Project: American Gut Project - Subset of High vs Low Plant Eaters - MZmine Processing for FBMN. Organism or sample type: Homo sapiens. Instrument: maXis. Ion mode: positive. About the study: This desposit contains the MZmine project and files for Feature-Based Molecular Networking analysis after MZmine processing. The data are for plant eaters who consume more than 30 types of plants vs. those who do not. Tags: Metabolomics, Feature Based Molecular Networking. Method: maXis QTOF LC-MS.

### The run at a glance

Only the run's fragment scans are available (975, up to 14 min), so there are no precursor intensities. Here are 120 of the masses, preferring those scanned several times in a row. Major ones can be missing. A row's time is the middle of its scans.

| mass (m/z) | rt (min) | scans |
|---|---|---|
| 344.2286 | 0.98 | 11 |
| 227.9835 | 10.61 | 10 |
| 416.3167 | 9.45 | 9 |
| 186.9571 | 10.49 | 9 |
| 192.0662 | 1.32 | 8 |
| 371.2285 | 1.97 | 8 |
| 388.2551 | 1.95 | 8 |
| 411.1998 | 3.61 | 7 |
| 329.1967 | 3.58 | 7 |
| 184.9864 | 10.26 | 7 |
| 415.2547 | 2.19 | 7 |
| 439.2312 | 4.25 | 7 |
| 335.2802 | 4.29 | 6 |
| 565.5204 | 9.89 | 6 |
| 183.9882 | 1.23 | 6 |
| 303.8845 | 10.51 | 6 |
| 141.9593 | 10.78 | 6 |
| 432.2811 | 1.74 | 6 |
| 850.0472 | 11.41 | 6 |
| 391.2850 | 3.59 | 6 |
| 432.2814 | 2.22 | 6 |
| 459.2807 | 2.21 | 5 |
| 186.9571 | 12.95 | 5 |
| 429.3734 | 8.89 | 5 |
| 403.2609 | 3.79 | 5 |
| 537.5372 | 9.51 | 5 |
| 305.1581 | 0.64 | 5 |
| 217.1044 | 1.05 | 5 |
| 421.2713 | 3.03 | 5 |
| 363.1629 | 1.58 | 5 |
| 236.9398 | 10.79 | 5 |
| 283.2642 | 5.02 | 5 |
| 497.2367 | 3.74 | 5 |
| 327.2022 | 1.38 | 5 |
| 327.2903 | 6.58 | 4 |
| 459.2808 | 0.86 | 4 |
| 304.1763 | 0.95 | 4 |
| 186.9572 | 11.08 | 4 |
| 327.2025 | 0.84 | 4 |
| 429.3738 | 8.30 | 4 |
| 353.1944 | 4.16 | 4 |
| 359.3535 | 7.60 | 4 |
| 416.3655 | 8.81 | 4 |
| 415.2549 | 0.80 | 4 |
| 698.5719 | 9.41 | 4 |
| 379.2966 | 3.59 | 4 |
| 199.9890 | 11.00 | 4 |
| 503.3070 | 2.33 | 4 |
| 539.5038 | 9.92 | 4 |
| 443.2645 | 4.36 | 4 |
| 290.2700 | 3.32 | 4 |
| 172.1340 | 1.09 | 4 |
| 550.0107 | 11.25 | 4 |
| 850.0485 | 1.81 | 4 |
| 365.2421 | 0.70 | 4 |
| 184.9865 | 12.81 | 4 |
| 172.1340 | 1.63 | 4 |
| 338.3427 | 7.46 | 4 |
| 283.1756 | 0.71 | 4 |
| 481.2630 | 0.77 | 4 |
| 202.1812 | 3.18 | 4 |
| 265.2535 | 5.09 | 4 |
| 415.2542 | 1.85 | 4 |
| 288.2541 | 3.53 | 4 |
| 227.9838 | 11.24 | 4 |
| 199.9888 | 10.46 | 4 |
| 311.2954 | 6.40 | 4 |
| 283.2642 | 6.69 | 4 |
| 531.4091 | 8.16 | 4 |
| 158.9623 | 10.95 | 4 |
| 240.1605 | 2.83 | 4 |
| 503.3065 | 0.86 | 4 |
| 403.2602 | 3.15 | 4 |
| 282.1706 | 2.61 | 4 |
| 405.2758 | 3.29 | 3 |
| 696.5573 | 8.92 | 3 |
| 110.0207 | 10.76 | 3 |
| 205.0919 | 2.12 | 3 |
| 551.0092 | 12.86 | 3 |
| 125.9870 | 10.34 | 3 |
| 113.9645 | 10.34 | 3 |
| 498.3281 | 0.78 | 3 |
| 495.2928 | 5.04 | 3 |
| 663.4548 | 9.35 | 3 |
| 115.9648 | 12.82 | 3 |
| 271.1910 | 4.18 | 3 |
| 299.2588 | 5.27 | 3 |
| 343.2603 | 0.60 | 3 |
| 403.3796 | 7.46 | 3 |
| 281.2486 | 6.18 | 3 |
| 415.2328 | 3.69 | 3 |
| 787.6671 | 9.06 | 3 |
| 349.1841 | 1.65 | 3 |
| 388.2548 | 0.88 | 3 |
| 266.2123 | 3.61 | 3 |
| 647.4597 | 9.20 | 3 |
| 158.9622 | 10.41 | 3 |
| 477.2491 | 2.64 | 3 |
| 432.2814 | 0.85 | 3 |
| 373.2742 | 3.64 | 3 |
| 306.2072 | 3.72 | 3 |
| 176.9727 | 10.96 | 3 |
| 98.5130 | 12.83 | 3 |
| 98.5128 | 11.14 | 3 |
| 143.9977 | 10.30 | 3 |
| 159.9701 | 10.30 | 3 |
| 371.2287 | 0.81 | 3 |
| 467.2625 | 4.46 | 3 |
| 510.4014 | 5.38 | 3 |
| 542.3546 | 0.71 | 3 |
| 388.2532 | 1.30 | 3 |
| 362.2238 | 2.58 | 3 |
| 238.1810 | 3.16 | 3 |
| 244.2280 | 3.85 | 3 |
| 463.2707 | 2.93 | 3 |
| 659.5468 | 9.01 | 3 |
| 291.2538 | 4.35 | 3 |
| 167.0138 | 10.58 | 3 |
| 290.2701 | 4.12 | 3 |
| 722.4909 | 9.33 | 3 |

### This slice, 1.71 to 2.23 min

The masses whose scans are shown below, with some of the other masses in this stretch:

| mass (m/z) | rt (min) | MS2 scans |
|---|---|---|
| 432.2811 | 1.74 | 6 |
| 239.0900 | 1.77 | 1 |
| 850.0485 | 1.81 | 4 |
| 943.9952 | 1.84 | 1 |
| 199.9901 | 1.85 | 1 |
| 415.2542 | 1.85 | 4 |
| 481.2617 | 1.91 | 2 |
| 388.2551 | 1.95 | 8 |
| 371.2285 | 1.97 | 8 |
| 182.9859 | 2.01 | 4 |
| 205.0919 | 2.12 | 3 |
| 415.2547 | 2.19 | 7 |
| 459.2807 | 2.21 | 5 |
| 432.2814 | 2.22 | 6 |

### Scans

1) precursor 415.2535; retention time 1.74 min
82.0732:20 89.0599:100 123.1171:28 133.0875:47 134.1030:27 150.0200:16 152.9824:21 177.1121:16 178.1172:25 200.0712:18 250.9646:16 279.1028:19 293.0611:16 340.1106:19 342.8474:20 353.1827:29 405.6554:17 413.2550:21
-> [M+H]+ of C18H38O10; best candidate, uncertain: Nonaethylene glycol, OCCOCCOCCOCCOCCOCCOCCOCCOCCO. Some main peaks are unassigned, so the spectrum may be mixed.

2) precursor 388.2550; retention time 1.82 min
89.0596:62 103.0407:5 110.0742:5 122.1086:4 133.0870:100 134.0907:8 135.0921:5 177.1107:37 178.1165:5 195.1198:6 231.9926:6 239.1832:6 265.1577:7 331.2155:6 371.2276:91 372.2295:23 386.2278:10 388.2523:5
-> Ion formula probably C16H38NO9+. This scan alone may not settle the call.
Annotated peaks:
  m/z 89.0596 C4H9O2+
  m/z 177.1107 C8H17O4+
  m/z 371.2276 C16H35O9+ loss of NH3
  m/z 388.2523 precursor

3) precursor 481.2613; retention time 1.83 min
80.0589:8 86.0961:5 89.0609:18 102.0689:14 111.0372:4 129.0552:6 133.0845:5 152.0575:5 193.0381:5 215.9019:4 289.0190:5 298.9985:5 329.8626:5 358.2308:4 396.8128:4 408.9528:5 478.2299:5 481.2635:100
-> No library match. Formula: undetermined. Fragments with one fitting formula: 129.0552 C6H9O3+, 86.0961 C5H12N+. Commonly read as 86.0961 (leucine or isoleucine immonium), though other structures fit.

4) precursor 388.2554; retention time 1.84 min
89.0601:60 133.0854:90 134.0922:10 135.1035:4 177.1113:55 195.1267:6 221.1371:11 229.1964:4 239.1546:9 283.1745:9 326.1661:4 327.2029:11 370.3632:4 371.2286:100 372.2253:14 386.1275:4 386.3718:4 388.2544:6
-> Likely Octaethylene glycol, OCCOCCOCCOCCOCCOCCOCCOCCO (C16H34O9, [M+NH4]+). Class: Organooxygen compounds.
Annotated peaks:
  m/z 89.0601 C4H9O2+
  m/z 133.0854 C6H13O3+
  m/z 177.1113 C8H17O4+
  m/z 283.1745 C12H27O7+
  m/z 371.2286 C16H35O9+ loss of NH3
  m/z 388.2544 precursor
Ranked candidates for C16H34O9 [M+NH4]+:
  Octaethylene glycol, OCCOCCOCCOCCOCCOCCOCCOCCO, p=88%
  not listed, p=12%

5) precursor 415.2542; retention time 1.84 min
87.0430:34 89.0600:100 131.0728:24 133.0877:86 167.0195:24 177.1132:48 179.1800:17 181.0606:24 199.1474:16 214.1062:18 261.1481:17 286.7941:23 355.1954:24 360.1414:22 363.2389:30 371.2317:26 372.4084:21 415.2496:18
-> Likely Nonaethylene glycol, OCCOCCOCCOCCOCCOCCOCCOCCOCCO (C18H38O10, [M+H]+).

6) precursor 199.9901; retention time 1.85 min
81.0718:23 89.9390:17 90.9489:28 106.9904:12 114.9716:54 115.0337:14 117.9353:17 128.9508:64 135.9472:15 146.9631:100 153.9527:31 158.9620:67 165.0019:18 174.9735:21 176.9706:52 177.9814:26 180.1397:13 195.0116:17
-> Reads as inorganic or metal-containing ion.

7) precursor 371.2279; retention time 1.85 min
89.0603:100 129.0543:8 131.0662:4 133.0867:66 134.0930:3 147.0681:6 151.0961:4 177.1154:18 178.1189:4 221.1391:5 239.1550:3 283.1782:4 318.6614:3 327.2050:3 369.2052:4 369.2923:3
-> Elutes with scan 4, and together they fit one molecule, C16H34O9, as [M+NH4]+ there and [M+H]+ here. The ion is then C16H35O9+.
Annotated peaks:
  m/z 89.0603 C4H9O2+
  m/z 129.0543 C6H9O3+
  m/z 151.0961 C6H15O4+
  m/z 221.1391 C10H21O5+

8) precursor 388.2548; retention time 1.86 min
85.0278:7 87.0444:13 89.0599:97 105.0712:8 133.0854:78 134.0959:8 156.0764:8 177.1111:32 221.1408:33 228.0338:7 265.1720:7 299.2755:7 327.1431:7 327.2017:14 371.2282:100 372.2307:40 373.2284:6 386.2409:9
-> Likely Octaethylene glycol, OCCOCCOCCOCCOCCOCCOCCOCCO (C16H34O9, [M+NH4]+). Class: Organooxygen compounds.
Annotated peaks:
  m/z 85.0278 C4H5O2+
  m/z 87.0444 C4H7O2+
  m/z 89.0599 C4H9O2+
  m/z 133.0854 C6H13O3+
  m/z 177.1111 C8H17O4+
  m/z 327.2017 C14H31O8+ loss of C2H7NO
  m/z 371.2282 C16H35O9+ loss of NH3
Ranked candidates for C16H34O9 [M+NH4]+:
  Octaethylene glycol, OCCOCCOCCOCCOCCOCCOCCOCCO, p=86%
  not listed, p=14%

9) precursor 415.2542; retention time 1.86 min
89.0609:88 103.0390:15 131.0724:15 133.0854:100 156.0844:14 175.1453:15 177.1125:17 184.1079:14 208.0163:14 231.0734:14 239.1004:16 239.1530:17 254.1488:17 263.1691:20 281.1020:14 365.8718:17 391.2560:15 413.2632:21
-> Likely Nonaethylene glycol, OCCOCCOCCOCCOCCOCCOCCOCCOCCO (C18H38O10, [M+H]+).

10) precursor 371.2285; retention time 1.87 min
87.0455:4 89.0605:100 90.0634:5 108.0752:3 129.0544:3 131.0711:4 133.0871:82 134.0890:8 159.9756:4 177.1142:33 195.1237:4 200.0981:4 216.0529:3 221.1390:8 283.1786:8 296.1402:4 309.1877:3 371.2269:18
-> Comes out with scan 4, and the two masses fit one molecule, C16H34O9, as [M+NH4]+ there and [M+H]+ here. So this ion is probably C16H35O9+.

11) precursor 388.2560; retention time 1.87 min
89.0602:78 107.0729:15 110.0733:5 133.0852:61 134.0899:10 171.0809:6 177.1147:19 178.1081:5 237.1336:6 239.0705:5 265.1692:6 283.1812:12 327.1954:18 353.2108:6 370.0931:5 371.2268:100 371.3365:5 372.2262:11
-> Likely Octaethylene glycol, OCCOCCOCCOCCOCCOCCOCCOCCO (C16H34O9, [M+NH4]+). Class: Organooxygen compounds.
Annotated peaks:
  m/z 89.0602 C4H9O2+
  m/z 133.0852 C6H13O3+
  m/z 171.0809 C12H11O+
  m/z 177.1147 C11H15NO+•
  m/z 371.2268 C16H35O9+ loss of NH3
Ranked candidates for C16H34O9 [M+NH4]+:
  Octaethylene glycol, OCCOCCOCCOCCOCCOCCOCCOCCO, p=86%
  not listed, p=14%

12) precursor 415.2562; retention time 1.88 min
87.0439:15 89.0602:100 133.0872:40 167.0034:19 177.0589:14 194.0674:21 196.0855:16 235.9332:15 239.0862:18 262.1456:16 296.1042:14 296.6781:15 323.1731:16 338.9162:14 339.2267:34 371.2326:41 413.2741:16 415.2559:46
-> Composition C18H39O10+; not identified further. This scan alone may not settle the call. Some main peaks are unassigned, so the spectrum may be mixed.

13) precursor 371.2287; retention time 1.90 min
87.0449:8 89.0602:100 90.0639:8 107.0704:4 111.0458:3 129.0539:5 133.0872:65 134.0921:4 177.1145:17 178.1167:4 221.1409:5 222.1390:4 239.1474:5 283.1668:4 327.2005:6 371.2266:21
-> Elutes with scan 4, and the two masses fit one molecule, C16H34O9, as [M+NH4]+ there and [M+H]+ here. So this ion is probably C16H35O9+.
Annotated peaks:
  m/z 89.0602 C4H9O2+
  m/z 107.0704 C4H11O3+
  m/z 129.0539 C6H9O3+
  m/z 239.1474 C10H23O6+
  m/z 327.2005 C14H31O8+ loss of C2H4O
  m/z 371.2266 precursor

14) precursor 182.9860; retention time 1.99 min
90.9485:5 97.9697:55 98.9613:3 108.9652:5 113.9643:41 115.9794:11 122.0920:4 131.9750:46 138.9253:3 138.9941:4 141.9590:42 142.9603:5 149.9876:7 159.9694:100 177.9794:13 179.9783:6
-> Reads as inorganic or metal-containing ion.

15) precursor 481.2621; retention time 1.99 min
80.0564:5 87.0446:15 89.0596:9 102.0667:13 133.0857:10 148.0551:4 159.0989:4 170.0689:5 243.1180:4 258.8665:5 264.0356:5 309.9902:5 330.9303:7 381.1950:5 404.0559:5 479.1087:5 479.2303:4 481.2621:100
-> Ion formula probably C20H42NaO11+. Another ion of the same compound would help confirm this.

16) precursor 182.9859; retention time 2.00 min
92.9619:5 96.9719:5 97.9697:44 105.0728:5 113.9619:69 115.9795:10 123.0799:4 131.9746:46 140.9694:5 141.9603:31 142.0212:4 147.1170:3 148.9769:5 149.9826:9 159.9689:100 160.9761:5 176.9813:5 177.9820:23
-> Reads as inorganic or metal-containing ion.

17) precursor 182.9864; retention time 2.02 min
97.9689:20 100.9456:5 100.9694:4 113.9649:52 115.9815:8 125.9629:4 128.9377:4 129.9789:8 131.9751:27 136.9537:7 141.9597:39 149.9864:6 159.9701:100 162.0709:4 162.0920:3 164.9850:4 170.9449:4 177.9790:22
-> Reads as inorganic or metal-containing ion.

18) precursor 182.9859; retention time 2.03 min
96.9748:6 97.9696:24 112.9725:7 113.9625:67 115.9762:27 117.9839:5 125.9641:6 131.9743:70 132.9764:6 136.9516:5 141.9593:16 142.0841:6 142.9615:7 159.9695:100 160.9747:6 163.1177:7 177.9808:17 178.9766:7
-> Reads as inorganic or metal-containing ion.

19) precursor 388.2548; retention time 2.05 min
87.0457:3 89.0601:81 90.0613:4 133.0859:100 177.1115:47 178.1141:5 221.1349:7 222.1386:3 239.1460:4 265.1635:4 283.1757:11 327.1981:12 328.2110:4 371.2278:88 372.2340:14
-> Likely Octaethylene glycol, OCCOCCOCCOCCOCCOCCOCCOCCO (C16H34O9, [M+NH4]+). Class: Organooxygen compounds.
Annotated peaks:
  m/z 89.0601 C4H9O2+
  m/z 133.0859 C6H13O3+
  m/z 177.1115 C8H17O4+
  m/z 283.1757 C12H27O7+
  m/z 371.2278 C16H35O9+ loss of NH3
Ranked candidates for C16H34O9 [M+NH4]+:
  Octaethylene glycol, OCCOCCOCCOCCOCCOCCOCCOCCO, p=90%
  not listed, p=10%

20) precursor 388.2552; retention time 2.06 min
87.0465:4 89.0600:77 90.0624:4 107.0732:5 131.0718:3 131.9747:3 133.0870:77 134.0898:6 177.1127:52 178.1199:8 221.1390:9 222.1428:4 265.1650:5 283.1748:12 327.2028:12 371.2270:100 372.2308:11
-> Likely Octaethylene glycol, OCCOCCOCCOCCOCCOCCOCCOCCO (C16H34O9, [M+NH4]+). Class: Organooxygen compounds.
Annotated peaks:
  m/z 89.0600 C4H9O2+
  m/z 177.1127 C8H17O4+
  m/z 283.1748 C12H27O7+
  m/z 371.2270 C16H35O9+ loss of NH3
Ranked candidates for C16H34O9 [M+NH4]+:
  Octaethylene glycol, OCCOCCOCCOCCOCCOCCOCCOCCO, p=89%
  not listed, p=11%

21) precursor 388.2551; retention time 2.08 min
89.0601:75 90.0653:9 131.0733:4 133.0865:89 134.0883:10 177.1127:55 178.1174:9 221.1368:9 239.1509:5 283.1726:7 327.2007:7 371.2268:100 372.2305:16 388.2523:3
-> Likely Octaethylene glycol, OCCOCCOCCOCCOCCOCCOCCOCCO (C16H34O9, [M+NH4]+). Class: Organooxygen compounds.
Annotated peaks:
  m/z 89.0601 C4H9O2+
  m/z 133.0865 C6H13O3+
  m/z 177.1127 C8H17O4+
  m/z 327.2007 C14H31O8+ loss of C2H7NO
  m/z 371.2268 C16H35O9+ loss of NH3
Ranked candidates for C16H34O9 [M+NH4]+:
  Octaethylene glycol, OCCOCCOCCOCCOCCOCCOCCOCCO, p=89%
  not listed, p=11%

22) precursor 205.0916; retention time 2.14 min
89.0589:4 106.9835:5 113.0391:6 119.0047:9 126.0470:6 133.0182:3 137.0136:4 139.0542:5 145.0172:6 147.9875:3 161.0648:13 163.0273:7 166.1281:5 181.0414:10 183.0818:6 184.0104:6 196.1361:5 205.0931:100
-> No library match. Formula: undetermined.

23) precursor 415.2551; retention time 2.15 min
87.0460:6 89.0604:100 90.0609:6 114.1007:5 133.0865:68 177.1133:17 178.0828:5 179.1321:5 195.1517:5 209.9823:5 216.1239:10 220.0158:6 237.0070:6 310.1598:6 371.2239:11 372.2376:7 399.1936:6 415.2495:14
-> [M+H]+ of C18H38O10; best candidate, uncertain: Nonaethylene glycol, OCCOCCOCCOCCOCCOCCOCCOCCOCCO.
Annotated peaks:
  m/z 89.0604 C4H9O2+
  m/z 133.0865 C6H13O3+
  m/z 415.2495 precursor
Ranked candidates for C18H38O10 [M+H]+:
  Nonaethylene glycol, OCCOCCOCCOCCOCCOCCOCCOCCOCCO, p=60%
  not listed, p=40%

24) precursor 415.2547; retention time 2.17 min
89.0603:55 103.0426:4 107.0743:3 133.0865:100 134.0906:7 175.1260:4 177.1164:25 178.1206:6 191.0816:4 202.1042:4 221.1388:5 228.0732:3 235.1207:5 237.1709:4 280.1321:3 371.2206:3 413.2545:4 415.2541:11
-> [M+H]+ of C18H38O10; best candidate, uncertain: Nonaethylene glycol, OCCOCCOCCOCCOCCOCCOCCOCCOCCO. This scan alone may not settle the call.
Annotated peaks:
  m/z 89.0603 C4H9O2+
  m/z 133.0865 C6H13O3+
  m/z 221.1388 C10H21O5+
  m/z 415.2541 precursor
Ranked candidates for C18H38O10 [M+H]+:
  Nonaethylene glycol, OCCOCCOCCOCCOCCOCCOCCOCCOCCO, p=56%
  not listed, p=44%

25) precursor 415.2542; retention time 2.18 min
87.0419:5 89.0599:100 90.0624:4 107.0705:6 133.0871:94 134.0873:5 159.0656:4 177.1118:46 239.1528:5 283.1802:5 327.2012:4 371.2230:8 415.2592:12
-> Likely Nonaethylene glycol, OCCOCCOCCOCCOCCOCCOCCOCCOCCO (C18H38O10, [M+H]+). Class: Organooxygen compounds. This scan alone may not settle the call.
Annotated peaks:
  m/z 89.0599 C4H9O2+
  m/z 107.0705 C4H11O3+
  m/z 177.1118 C8H17O4+
Ranked candidates for C18H38O10 [M+H]+:
  Nonaethylene glycol, OCCOCCOCCOCCOCCOCCOCCOCCOCCO, p=90%
  not listed, p=10%

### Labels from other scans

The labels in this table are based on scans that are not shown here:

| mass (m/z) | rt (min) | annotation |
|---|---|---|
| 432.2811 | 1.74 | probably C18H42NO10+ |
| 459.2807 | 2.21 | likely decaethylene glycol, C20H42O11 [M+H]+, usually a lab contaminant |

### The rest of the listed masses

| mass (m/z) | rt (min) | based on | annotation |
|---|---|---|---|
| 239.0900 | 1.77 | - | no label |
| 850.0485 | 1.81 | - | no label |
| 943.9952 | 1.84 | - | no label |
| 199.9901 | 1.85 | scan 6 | probably an inorganic or metal-containing ion |
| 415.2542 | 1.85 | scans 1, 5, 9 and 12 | likely Nonaethylene glycol, C18H38O10 [M+H]+, usually a lab contaminant |
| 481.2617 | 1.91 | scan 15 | tentatively C20H42NaO11+ |
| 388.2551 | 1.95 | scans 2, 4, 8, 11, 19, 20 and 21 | likely Octaethylene glycol, C16H34O9 [M+NH4]+, usually a lab contaminant |
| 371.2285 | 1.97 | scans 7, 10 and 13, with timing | probably [M+H]+ of the molecule that gives 388.2551 (likely Octaethylene glycol), usually a lab contaminant |
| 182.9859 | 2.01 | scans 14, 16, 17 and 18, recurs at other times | probably an inorganic or metal-containing ion (perhaps background, or a peak's tail) |
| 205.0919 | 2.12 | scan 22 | no label |
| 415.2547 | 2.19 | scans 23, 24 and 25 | likely Nonaethylene glycol, C18H38O10 [M+H]+, usually a lab contaminant |
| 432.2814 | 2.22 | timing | probably [M+NH4]+ of the molecule that gives 415.2547 (likely Nonaethylene glycol), usually a lab contaminant |

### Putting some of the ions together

- At 1.95 min, 2 masses probably come from one molecule, likely Octaethylene glycol (C16H34O9), usually a lab contaminant: 388.2551 [M+NH4]+ and 371.2285 [M+H]+.
- At 2.19 min, 2 masses probably come from one molecule, likely Nonaethylene glycol (C18H38O10), usually a lab contaminant: 415.2547 [M+H]+ and 432.2814 [M+NH4]+.